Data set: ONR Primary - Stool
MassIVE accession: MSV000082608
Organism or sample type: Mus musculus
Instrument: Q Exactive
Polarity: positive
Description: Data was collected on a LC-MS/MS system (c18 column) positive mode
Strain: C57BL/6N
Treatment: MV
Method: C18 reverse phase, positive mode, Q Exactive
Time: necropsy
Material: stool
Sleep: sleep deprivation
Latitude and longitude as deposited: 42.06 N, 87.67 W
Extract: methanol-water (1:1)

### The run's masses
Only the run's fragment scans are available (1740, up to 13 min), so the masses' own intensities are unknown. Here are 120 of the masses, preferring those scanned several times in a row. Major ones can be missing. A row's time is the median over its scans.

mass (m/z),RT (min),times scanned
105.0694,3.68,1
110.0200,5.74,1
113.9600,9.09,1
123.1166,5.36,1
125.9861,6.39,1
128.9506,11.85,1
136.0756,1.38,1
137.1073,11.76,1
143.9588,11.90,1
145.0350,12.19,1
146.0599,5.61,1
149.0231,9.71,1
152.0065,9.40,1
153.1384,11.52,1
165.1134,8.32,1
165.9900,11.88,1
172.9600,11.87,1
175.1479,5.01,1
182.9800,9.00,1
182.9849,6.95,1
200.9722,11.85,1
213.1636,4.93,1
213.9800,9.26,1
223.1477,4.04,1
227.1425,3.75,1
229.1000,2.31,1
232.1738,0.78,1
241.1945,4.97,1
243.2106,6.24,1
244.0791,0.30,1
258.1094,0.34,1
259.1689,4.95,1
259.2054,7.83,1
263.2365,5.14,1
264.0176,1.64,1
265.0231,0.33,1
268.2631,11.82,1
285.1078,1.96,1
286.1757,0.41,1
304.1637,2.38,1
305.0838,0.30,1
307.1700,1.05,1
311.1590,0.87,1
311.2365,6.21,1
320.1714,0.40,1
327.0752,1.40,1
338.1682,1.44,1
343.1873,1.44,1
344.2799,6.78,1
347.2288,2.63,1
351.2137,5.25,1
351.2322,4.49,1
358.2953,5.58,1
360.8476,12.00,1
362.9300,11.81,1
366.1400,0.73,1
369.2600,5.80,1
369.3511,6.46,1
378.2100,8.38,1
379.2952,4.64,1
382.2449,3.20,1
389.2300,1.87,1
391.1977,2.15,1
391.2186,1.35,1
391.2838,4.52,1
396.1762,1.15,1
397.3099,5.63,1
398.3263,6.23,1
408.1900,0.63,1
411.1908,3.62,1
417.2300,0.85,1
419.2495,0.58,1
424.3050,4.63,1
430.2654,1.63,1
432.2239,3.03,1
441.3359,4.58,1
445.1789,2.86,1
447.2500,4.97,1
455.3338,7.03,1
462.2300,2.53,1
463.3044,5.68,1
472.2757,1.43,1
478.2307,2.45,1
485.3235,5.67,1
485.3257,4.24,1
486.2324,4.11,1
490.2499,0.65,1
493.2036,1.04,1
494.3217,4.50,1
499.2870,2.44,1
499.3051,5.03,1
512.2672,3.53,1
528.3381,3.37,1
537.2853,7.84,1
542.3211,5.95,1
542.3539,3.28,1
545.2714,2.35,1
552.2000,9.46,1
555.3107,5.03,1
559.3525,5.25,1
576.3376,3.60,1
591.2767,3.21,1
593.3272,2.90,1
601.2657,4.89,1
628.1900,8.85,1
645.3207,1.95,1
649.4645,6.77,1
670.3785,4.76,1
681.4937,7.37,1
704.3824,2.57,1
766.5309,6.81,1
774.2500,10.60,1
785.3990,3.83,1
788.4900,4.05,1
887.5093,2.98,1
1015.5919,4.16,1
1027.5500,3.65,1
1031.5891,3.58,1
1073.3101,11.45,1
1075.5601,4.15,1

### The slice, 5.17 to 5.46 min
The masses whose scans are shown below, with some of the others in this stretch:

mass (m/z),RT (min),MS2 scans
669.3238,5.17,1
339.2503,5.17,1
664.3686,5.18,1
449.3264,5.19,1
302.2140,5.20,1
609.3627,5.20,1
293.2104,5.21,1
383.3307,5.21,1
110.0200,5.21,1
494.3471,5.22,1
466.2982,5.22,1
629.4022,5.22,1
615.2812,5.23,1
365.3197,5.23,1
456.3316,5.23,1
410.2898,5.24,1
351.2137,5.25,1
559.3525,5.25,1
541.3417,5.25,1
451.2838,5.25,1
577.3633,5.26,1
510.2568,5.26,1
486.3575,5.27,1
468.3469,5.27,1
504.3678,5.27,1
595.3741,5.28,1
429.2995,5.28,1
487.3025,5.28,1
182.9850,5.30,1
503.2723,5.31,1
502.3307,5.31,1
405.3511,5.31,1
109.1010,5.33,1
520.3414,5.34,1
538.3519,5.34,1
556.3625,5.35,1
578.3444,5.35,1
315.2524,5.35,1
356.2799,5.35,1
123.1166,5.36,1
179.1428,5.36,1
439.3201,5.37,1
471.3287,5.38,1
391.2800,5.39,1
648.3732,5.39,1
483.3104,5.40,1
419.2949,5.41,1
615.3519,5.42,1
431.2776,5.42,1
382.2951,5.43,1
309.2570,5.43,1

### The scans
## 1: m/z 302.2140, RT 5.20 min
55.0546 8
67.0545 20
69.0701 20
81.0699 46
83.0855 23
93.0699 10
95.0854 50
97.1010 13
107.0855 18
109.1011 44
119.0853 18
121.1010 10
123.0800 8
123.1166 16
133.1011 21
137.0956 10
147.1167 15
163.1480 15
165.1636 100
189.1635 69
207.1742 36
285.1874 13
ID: Best ion formula, uncertain: C16H32NO2S+.
Annotated peaks: 55.0546 C4H7+; 67.0545 C5H7+; 69.0701 C5H9+; 81.0699 C6H9+; 83.0855 C6H11+; 93.0699 C7H9+; 95.0854 C7H11+; 97.1010 C7H13+; 107.0855 C8H11+; 109.1011 C8H13+ (loss of C8H19NO2S); 119.0853 C9H11+; 121.1010 C9H13+; 123.0800 C8H11O+; 123.1166 C9H15+ (loss of C7H17NO2S); 133.1011 C10H13+; 137.0956 C9H13O+; 147.1167 C11H15+; 163.1480 C12H19+; 165.1636 C12H21+ (loss of C4H11NO2S); 189.1635 C14H21+; 207.1742 C14H23O+; 285.1874 C16H29O2S+ (loss of NH3)

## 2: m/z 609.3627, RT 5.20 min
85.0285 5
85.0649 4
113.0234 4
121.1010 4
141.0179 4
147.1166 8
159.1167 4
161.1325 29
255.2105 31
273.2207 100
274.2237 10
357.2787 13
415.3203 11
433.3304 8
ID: Composition C33H53O10+; not identified further. Likely class: Steroids and steroid derivatives.
Annotated peaks: 85.0285 C4H5O2+; 113.0234 C5H5O3+; 141.0179 C6H5O4+; 147.1166 C11H15+; 161.1325 C12H17+; 255.2105 C19H27+; 273.2207 C19H29O+; 357.2787 C24H37O2+; 415.3203 C27H43O3+ (loss of C6H10O7); 433.3304 C27H45O4+ (loss of C6H8O6)

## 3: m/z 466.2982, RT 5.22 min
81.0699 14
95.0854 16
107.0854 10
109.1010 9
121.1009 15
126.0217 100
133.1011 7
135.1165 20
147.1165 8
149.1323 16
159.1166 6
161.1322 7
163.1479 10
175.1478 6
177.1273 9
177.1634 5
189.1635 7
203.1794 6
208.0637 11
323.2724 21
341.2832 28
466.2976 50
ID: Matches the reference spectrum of Taurolithocholic acid. Formula C26H45NO5S, ion [M+H-H2O]+, structure C(CC(C)C1CCC2C3CCC4CC(O)CCC4(C)C3CCC12C)C(=O)NCCS(=O)(=O)O. Stereochemistry is not determined.
Annotated peaks: 81.0699 C6H9+; 95.0854 C7H11+; 107.0854 C8H11+; 109.1010 C8H13+; 121.1009 C9H13+; 126.0217 C2H8NO3S+; 133.1011 C10H13+; 135.1165 C10H15+; 147.1165 C11H15+; 149.1323 C11H17+; 159.1166 C12H15+; 161.1322 C12H17+; 163.1479 C12H19+; 175.1478 C13H19+; 177.1273 C12H17O+; 177.1634 C13H21+; 189.1635 C14H21+; 203.1794 C15H23+; 208.0637 C7H14NO4S+ from *C(C)CCC(=O)NCCS(=O)(=O)O; 323.2724 C24H35+; 341.2832 C24H37O+ (loss of C2H7NO3S); 466.2976 precursor

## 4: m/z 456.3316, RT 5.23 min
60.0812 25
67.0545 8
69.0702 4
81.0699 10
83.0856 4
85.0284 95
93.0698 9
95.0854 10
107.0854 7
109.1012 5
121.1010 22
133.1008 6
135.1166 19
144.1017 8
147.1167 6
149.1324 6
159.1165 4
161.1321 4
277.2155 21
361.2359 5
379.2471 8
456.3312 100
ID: Fragments are those of a acylcarnitine. Mass fits CAR 18:2;O2, C25H45NO6, as [M+H]+. Only the carbons, unsaturation and extra oxygens of the chain are known.
Annotated peaks: 60.0812 C3H10N+; 67.0545 C5H7+; 69.0702 C5H9+; 81.0699 C6H9+; 83.0856 C6H11+; 85.0284 C4H5O2+; 93.0698 C7H9+; 95.0854 C7H11+; 107.0854 C8H11+; 109.1012 C8H13+; 121.1010 C9H13+; 133.1008 C10H13+; 135.1166 C10H15+; 144.1017 C7H14NO2+; 147.1167 C11H15+; 149.1324 C11H17+; 159.1165 C12H15+; 161.1321 C12H17+; 277.2155 C18H29O2+ (loss of C7H17NO4); 361.2359 C22H33O4+; 379.2471 C22H35O5+; 456.3312 precursor

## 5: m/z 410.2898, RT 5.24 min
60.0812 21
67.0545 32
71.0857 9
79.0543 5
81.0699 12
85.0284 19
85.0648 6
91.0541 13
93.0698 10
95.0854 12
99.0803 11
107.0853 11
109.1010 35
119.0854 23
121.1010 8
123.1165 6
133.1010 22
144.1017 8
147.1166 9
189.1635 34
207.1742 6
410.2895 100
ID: Level 3: CAR 16:3;O | C23H39NO5 | [M+H]+.
Annotated peaks: 60.0812 C3H10N+; 67.0545 C5H7+; 71.0857 C5H11+; 79.0543 C6H7+; 81.0699 C6H9+; 85.0284 C4H5O2+; 85.0648 C5H9O+; 91.0541 C7H7+; 93.0698 C7H9+; 95.0854 C7H11+; 99.0803 C6H11O+; 107.0853 C8H11+; 109.1010 C8H13+; 119.0854 C9H11+; 121.1010 C9H13+; 123.1165 C9H15+; 133.1010 C10H13+; 144.1017 C7H14NO2+; 147.1166 C11H15+; 189.1635 C14H21+; 207.1742 C14H23O+; 410.2895 precursor

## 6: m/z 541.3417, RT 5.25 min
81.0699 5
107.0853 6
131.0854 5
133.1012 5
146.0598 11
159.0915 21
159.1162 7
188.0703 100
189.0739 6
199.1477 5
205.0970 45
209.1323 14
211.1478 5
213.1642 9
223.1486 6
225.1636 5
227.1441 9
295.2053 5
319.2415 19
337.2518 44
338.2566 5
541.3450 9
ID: Level 3: related to the [M+H-2H2O]+ ion of Trp-DCA, CC(CCC(=O)NC(Cc1c[nH]c2ccccc12)C(=O)O)C1CCC2C3CCC4CC(O)CCC4(C)C3CC(O)C12C, with -H2 (-2.0157 Da). That gives C35H45N2O3+. Treat the relationship as a lead only.
Annotated peaks: 81.0699 C6H9+; 107.0853 C8H11+; 131.0854 C10H11+; 133.1012 C10H13+; 146.0598 C9H8NO+; 159.0915 C10H11N2+; 159.1162 C12H15+; 188.0703 C11H10NO2+; 199.1477 C15H19+; 205.0970 C11H13N2O2+; 209.1323 C16H17+; 211.1478 C16H19+; 213.1642 C16H21+; 223.1486 C17H19+; 225.1636 C17H21+; 295.2053 C21H27O+; 319.2415 C24H31+; 337.2518 C24H33O+; 541.3450 precursor

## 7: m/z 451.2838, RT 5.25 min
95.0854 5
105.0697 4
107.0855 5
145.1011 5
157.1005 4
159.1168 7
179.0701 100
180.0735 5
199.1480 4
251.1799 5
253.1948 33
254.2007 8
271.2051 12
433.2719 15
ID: Best ion formula, uncertain: C29H39O4+.
Annotated peaks: 95.0854 C7H11+; 105.0697 C8H9+; 107.0855 C8H11+; 145.1011 C11H13+; 159.1168 C12H15+; 179.0701 C10H11O3+; 199.1480 C15H19+; 251.1799 C19H23+; 253.1948 C19H25+ (loss of C10H14O4); 271.2051 C19H27O+ (loss of C10H12O3); 433.2719 C29H37O3+ (loss of H2O)

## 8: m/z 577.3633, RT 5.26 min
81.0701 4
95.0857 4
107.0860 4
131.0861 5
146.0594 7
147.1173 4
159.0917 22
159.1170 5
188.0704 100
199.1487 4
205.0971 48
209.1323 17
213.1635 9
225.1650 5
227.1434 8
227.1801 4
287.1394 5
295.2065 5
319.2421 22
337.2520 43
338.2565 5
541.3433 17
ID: Putatively Trp-CA (C35H50N2O6, [M+H-H2O]+): CC(CCC(=O)NC(Cc1c[nH]c2ccccc12)C(=O)O)C1CCC2C3C(O)CC4CC(O)CCC4(C)C3CC(O)C12C.
Annotated peaks: 107.0860 C8H11+; 146.0594 C9H8NO+; 159.0917 C10H11N2+ tryptophan immonium; 159.1170 C12H15+; 188.0704 C11H10NO2+ from *C(Cc1c[nH]c2ccccc12)C(=O)O; 205.0971 C11H13N2O2+ from *NC(Cc1c[nH]c2ccccc12)C(=O)O; 209.1323 C16H17+; 213.1635 C16H21+; 227.1434 C16H19O+; 227.1801 C17H23+; 287.1394 C16H19N2O3+ from *C(C)CCC(=O)NC(Cc1c[nH]c2ccccc12)C(=O)O; 295.2065 C21H27O+; 319.2421 C24H31+; 337.2520 C24H33O+; 541.3433 C35H45N2O3+ (loss of 2 H2O)

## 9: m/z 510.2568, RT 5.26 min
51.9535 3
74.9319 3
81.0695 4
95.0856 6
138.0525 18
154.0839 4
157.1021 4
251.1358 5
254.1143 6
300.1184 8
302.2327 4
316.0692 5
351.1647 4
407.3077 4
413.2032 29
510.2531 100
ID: By mass alone: 95.0856 C7H11+, 81.0695 C6H9+. Tentative formulas, best first: C26H37N3NaO6+ 0.16. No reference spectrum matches.

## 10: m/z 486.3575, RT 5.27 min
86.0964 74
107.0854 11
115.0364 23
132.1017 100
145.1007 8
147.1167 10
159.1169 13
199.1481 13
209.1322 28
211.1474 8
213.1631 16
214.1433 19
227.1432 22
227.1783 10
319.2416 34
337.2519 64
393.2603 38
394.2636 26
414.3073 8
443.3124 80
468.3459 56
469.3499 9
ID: [M+H-2H2O]+ of C30H51NO6; probably Leucocholic acid, CC(C)CC(NC(=O)CCC(C)C1CCC2C3C(O)CC4CC(O)CCC4(C)C3CC(O)C12C)C(=O)O or a near isomer. Likely class: Steroids and steroid derivatives.
Chance of each structure for C30H51NO6 [M+H-2H2O]+: Leucocholic acid, CC(C)CC(NC(=O)CCC(C)C1CCC2C3C(O)CC4CC(O)CCC4(C)C3CC(O)C12C)C(=O)O 46%; Ile-CA, CCC(C)C(NC(=O)CCC(C)C1CCC2C3C(O)CC4CC(O)CCC4(C)C3CC(O)C12C)C(=O)O 21%; something else 33%
Annotated peaks: 86.0964 C5H12N+; 107.0854 C8H11+; 132.1017 C6H14NO2+; 145.1007 C11H13+; 147.1167 C11H15+; 159.1169 C12H15+; 199.1481 C15H19+; 209.1322 C16H17+; 211.1474 C16H19+; 213.1631 C16H21+; 214.1433 C11H20NO3+; 227.1432 C16H19O+; 227.1783 C17H23+; 337.2519 C24H33O+ (loss of C6H15NO3); 468.3459 C30H46NO3+ (loss of H2O)

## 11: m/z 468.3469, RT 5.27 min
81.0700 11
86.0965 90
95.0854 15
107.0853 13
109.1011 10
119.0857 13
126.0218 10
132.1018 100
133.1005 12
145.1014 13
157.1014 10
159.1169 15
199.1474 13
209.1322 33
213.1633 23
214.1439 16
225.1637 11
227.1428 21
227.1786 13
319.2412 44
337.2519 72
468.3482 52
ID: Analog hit: Ile-DCA | CCC(C)C(NC(=O)CCC(C)C1CCC2C3CCC4CC(O)CCC4(C)C3CC(O)C12C)C(=O)O | [M+H-2H2O]+ | delta -2.0157 | -H2. That gives C30H46NO3+. The link is tentative.
Annotated peaks: 81.0700 C6H9+; 86.0965 C5H12N+; 95.0854 C7H11+; 107.0853 C8H11+; 109.1011 C8H13+; 119.0857 C9H11+; 132.1018 C6H14NO2+; 133.1005 C10H13+; 145.1014 C11H13+; 157.1014 C12H13+; 159.1169 C12H15+; 199.1474 C15H19+; 209.1322 C16H17+; 213.1633 C16H21+; 214.1439 C11H20NO3+; 225.1637 C17H21+; 227.1428 C16H19O+; 227.1786 C17H23+; 319.2412 C24H31+ (loss of C6H15NO3); 337.2519 C24H33O+ (loss of C6H13NO2); 468.3482 precursor

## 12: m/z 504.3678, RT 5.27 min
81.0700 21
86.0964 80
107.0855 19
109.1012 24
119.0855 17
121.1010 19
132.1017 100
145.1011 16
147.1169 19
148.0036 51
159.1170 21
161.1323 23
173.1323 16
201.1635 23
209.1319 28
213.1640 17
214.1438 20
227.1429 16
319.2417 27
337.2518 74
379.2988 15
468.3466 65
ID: Composition C30H50NO5+; not identified further. Likely class: Steroids and steroid derivatives.
Annotated peaks: 81.0700 C6H9+; 86.0964 C5H12N+; 107.0855 C8H11+; 109.1012 C8H13+; 119.0855 C9H11+; 121.1010 C9H13+; 132.1017 C6H14NO2+; 145.1011 C11H13+; 147.1169 C11H15+; 159.1170 C12H15+; 161.1323 C12H17+; 173.1323 C13H17+; 201.1635 C15H21+; 209.1319 C16H17+; 213.1640 C16H21+; 214.1438 C11H20NO3+; 227.1429 C16H19O+; 379.2988 C27H39O+; 468.3466 C30H46NO3+ (loss of 2 H2O)

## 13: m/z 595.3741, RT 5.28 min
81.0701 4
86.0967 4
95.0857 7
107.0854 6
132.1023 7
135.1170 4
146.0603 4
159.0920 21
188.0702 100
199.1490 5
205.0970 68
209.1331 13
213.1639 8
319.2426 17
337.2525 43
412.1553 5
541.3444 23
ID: Elutes with scan 8, and together they fit one molecule, C35H50N2O6, as [M+H-H2O]+ there and [M+H]+ here. That would make the ion C35H51N2O6+.
Annotated peaks: 95.0857 C7H11+; 107.0854 C8H11+; 132.1023 C6H14NO2+; 135.1170 C10H15+; 146.0603 C9H8NO+; 159.0920 C10H11N2+; 188.0702 C11H10NO2+; 205.0970 C11H13N2O2+; 209.1331 C16H17+; 213.1639 C16H21+; 319.2426 C24H31+; 337.2525 C24H33O+

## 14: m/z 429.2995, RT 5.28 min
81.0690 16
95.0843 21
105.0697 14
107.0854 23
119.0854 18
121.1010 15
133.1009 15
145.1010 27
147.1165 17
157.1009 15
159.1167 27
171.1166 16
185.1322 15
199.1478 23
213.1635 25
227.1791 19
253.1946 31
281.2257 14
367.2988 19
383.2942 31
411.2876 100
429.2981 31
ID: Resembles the [M+H-2H2O]+ spectrum of Anhydroscymnol (CC(CCC1OCC1CO)C1CCC2C3C(O)CC4CC(O)CCC4(C)C3CC(O)C12C, m/z 415.3207); the precursor differs by +O -H2. That gives C27H41O4+. Most simply CH2 oxidized to a carbonyl, position undetermined. The link is tentative.
Annotated peaks: 105.0697 C8H9+; 107.0854 C8H11+; 119.0854 C9H11+; 121.1010 C9H13+; 133.1009 C10H13+; 145.1010 C11H13+; 147.1165 C11H15+; 157.1009 C12H13+; 159.1167 C12H15+; 171.1166 C13H15+; 185.1322 C14H17+; 199.1478 C15H19+; 213.1635 C16H21+; 227.1791 C17H23+; 253.1946 C19H25+ (loss of C8H16O4); 281.2257 C21H29+ (loss of C6H12O4); 411.2876 C27H39O3+ (loss of H2O); 429.2981 precursor

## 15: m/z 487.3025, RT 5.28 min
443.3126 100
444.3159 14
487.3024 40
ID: Likely formula C27H44O6 ([M+Na]+, ion C27H44NaO6+).
Annotated peaks: 443.3126 C26H44NaO4+ (loss of CO2); 487.3024 precursor

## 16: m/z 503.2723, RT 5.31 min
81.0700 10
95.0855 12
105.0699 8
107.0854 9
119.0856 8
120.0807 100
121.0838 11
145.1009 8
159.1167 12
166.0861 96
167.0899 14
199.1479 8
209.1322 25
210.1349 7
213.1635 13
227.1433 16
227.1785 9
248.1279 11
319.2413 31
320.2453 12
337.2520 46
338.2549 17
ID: By mass alone: 159.1167 C12H15+, 145.1009 C11H13+, 120.0807 C8H10N+, 119.0856 C9H11+, 107.0854 C8H11+, 105.0699 C8H9+, 95.0855 C7H11+, 81.0700 C6H9+. Often a marker: 120.0807 (phenylalanine immonium); isomers are possible. Formula: undetermined. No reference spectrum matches.

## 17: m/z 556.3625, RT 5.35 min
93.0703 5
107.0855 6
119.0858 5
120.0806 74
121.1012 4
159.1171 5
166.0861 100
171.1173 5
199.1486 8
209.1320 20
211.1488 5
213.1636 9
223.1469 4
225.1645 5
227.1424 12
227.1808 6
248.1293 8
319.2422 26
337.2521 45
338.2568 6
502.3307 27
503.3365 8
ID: Putatively Phe-CA (C33H49NO6, [M+H]+): CC(CCC(=O)NC(Cc1ccccc1)C(=O)O)C1CCC2C3C(O)CC4CC(O)CCC4(C)C3CC(O)C12C Stereochemistry is not determined.
Annotated peaks: 93.0703 C7H9+ from *Cc1ccccc1; 107.0855 C8H11+; 119.0858 C9H11+; 120.0806 C8H10N+ phenylalanine immonium; 121.1012 C9H13+; 159.1171 C12H15+; 166.0861 C9H12NO2+ from *NC(Cc1ccccc1)C(=O)O; 171.1173 C13H15+; 199.1486 C15H19+; 209.1320 C16H17+; 211.1488 C16H19+; 213.1636 C16H21+; 223.1469 C17H19+; 225.1645 C17H21+; 227.1424 C16H19O+; 319.2422 C24H31+; 337.2521 C24H33O+; 502.3307 C33H44NO3+ (loss of 3 H2O)

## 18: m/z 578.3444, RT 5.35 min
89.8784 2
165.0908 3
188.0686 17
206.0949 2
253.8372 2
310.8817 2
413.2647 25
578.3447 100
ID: Comes out with scan 17, and together they fit one molecule, C33H49NO6, as [M+H]+ there and [M+Na]+ here. [M+Na]+ of C33H49NO6; probably Phe-CA, CC(CCC(=O)NC(Cc1ccccc1)C(=O)O)C1CCC2C3C(O)CC4CC(O)CCC4(C)C3CC(O)C12C or a near isomer.
Chance of each structure for C33H49NO6 [M+Na]+: Phe-CA, CC(CCC(=O)NC(Cc1ccccc1)C(=O)O)C1CCC2C3C(O)CC4CC(O)CCC4(C)C3CC(O)C12C 25%; CC(CCC(=O)NCC(=O)OCc1ccccc1)C1CCC2C3C(O)CC4CC(O)CCC4(C)C3CC(O)C12C 8%; Phe-gMCA, CC(CCC(=O)NC(Cc1ccccc1)C(=O)O)C1CCC2C3C(O)C(O)C4CC(O)CCC4(C)C3CCC12C (in silico) 3%; something else 64%
Annotated peaks: 165.0908 C10H13O2+; 188.0686 C9H11NNaO2+; 413.2647 C24H38NaO4+ (loss of C9H11NO2); 578.3447 precursor

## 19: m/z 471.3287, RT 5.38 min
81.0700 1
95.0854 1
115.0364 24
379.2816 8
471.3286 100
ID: Likely formula C24H48O7 ([M+Na]+, ion C24H48NaO7+).
Annotated peaks: 95.0854 C7H11+; 115.0364 C3H8NaO3+; 379.2816 C21H40NaO4+ (loss of C3H8O3); 471.3286 precursor

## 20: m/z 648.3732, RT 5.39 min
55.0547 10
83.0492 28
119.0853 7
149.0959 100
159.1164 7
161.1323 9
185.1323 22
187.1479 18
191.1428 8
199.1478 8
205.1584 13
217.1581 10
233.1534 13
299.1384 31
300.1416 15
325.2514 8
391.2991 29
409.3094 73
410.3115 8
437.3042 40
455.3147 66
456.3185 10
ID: Likely formula C35H50O10 ([M+NH4]+, ion C35H54NO10+).
Annotated peaks: 55.0547 C4H7+; 83.0492 C5H7O+; 119.0853 C9H11+; 149.0959 C10H13O+; 159.1164 C12H15+; 161.1323 C12H17+; 185.1323 C14H17+; 187.1479 C14H19+; 191.1428 C13H19O+; 199.1478 C15H19+; 205.1584 C14H21O+; 217.1581 C15H21O+; 233.1534 C15H21O2+; 325.2514 C23H33O+; 391.2991 C28H39O+; 409.3094 C28H41O2+; 437.3042 C29H41O3+; 455.3147 C29H43O4+ (loss of C6H11NO6)

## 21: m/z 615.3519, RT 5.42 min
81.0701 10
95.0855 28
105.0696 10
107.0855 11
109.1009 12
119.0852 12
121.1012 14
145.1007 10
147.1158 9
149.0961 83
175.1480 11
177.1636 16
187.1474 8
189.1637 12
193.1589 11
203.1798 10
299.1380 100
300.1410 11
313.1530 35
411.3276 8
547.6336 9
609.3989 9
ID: By mass alone: 149.0961 C10H13O+, 145.1007 C11H13+, 121.1012 C9H13+, 119.0852 C9H11+, 109.1009 C8H13+, 107.0855 C8H11+, 105.0696 C8H9+, 95.0855 C7H11+, 81.0701 C6H9+. Formula: undetermined. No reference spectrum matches.

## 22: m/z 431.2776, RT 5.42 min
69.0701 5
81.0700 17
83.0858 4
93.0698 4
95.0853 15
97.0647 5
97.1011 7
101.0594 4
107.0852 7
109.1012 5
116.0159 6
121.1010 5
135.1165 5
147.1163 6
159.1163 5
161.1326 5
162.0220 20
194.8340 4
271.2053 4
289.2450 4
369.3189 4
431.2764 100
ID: By mass alone: 161.1326 C12H17+, 159.1163 C12H15+, 147.1163 C11H15+, 135.1165 C10H15+, 121.1010 C9H13+, 109.1012 C8H13+, 107.0852 C8H11+, 101.0594 C5H9O2+, 97.1011 C7H13+, 97.0647 C6H9O+, 95.0853 C7H11+, 93.0698 C7H9+, 83.0858 C6H11+, 81.0700 C6H9+, 69.0701 C5H9+. Formula: undetermined. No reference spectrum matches.

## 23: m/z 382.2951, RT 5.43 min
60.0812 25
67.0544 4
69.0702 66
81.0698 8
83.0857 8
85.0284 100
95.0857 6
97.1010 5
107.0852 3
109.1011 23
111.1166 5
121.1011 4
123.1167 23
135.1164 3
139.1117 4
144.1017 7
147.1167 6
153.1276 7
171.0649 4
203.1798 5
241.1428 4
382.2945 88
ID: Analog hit: CAR 18:2 | [M+H]+ | delta -42.0470 | -C3H6. Formula C22H39NO4, [M+H]+. Probably C3H6 fewer (shorter chain); the site is not known. The formula is firmer than the structure.
Annotated peaks: 60.0812 C3H10N+; 67.0544 C5H7+; 69.0702 C5H9+; 81.0698 C6H9+; 83.0857 C6H11+; 85.0284 C4H5O2+; 95.0857 C7H11+; 97.1010 C7H13+; 109.1011 C8H13+; 111.1166 C8H15+; 121.1011 C9H13+; 123.1167 C9H15+; 144.1017 C7H14NO2+; 147.1167 C11H15+; 203.1798 C15H23+ (loss of C7H17NO4); 382.2945 precursor

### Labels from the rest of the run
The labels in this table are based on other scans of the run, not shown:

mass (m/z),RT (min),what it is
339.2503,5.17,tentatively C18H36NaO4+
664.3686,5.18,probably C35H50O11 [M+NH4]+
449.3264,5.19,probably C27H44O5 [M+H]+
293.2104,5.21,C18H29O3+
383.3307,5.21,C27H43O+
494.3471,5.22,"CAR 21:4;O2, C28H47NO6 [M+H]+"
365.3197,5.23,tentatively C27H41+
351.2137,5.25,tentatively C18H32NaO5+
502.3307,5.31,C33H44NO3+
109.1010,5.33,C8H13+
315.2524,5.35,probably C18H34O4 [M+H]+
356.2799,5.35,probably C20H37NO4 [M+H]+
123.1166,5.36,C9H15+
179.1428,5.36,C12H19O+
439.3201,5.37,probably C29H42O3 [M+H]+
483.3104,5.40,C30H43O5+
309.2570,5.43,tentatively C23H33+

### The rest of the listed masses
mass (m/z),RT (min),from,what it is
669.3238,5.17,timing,probably [M+Na]+ of the molecule that gives 664.3686 (C35H50O11)
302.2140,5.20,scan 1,tentatively C16H32NO2S+
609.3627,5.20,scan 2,C33H53O10+
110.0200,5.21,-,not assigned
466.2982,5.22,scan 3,"putatively Taurolithocholic acid, C26H45NO5S [M+H-H2O]+"
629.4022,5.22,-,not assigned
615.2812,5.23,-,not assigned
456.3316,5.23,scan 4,"CAR 18:2;O2, C25H45NO6 [M+H]+"
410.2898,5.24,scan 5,"CAR 16:3;O, C23H39NO5 [M+H]+"
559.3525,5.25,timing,probably [M+H-2H2O]+ of the molecule that gives 577.3633 (putatively Trp-CA)
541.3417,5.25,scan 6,C35H45N2O3+
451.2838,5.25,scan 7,tentatively C29H39O4+
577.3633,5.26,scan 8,"putatively Trp-CA, C35H50N2O6 [M+H-H2O]+"
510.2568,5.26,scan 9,not assigned
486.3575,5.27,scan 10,"likely Leucocholic acid or an isomer, C30H51NO6 [M+H-2H2O]+"
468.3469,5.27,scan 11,C30H46NO3+
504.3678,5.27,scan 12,C30H50NO5+
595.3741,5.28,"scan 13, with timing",probably [M+H]+ of the molecule that gives 577.3633 (putatively Trp-CA)
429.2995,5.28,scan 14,C27H41O4+
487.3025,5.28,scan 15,probably C27H44O6 [M+Na]+
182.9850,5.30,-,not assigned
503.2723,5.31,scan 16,not assigned
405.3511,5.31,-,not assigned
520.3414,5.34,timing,probably [M+H-2H2O]+ of the molecule that gives 556.3625 (putatively Phe-CA)
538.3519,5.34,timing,probably [M+H-H2O]+ of the molecule that gives 556.3625 (putatively Phe-CA)
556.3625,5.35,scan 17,"putatively Phe-CA, C33H49NO6 [M+H]+"
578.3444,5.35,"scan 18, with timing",probably [M+Na]+ of the molecule that gives 556.3625 (putatively Phe-CA)
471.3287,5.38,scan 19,probably C24H48O7 [M+Na]+
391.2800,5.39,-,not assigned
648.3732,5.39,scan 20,probably C35H50O10 [M+NH4]+
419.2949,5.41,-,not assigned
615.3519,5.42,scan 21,not assigned
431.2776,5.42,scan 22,not assigned
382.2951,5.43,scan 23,probably C22H39NO4 [M+H]+

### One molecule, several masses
- At 5.18 min, 2 masses probably come from one molecule, C35H50O11: 664.3686 [M+NH4]+ and 669.3238 [M+Na]+.
- At 5.26 min, 3 masses probably come from one molecule, putatively Trp-CA (C35H50N2O6): 577.3633 [M+H-H2O]+, 595.3741 [M+H]+ and 559.3525 [M+H-2H2O]+.
- At 5.35 min, 4 masses probably come from one molecule, putatively Phe-CA (C33H49NO6): 556.3625 [M+H]+, 578.3444 [M+Na]+, 538.3519 [M+H-H2O]+ and 520.3414 [M+H-2H2O]+.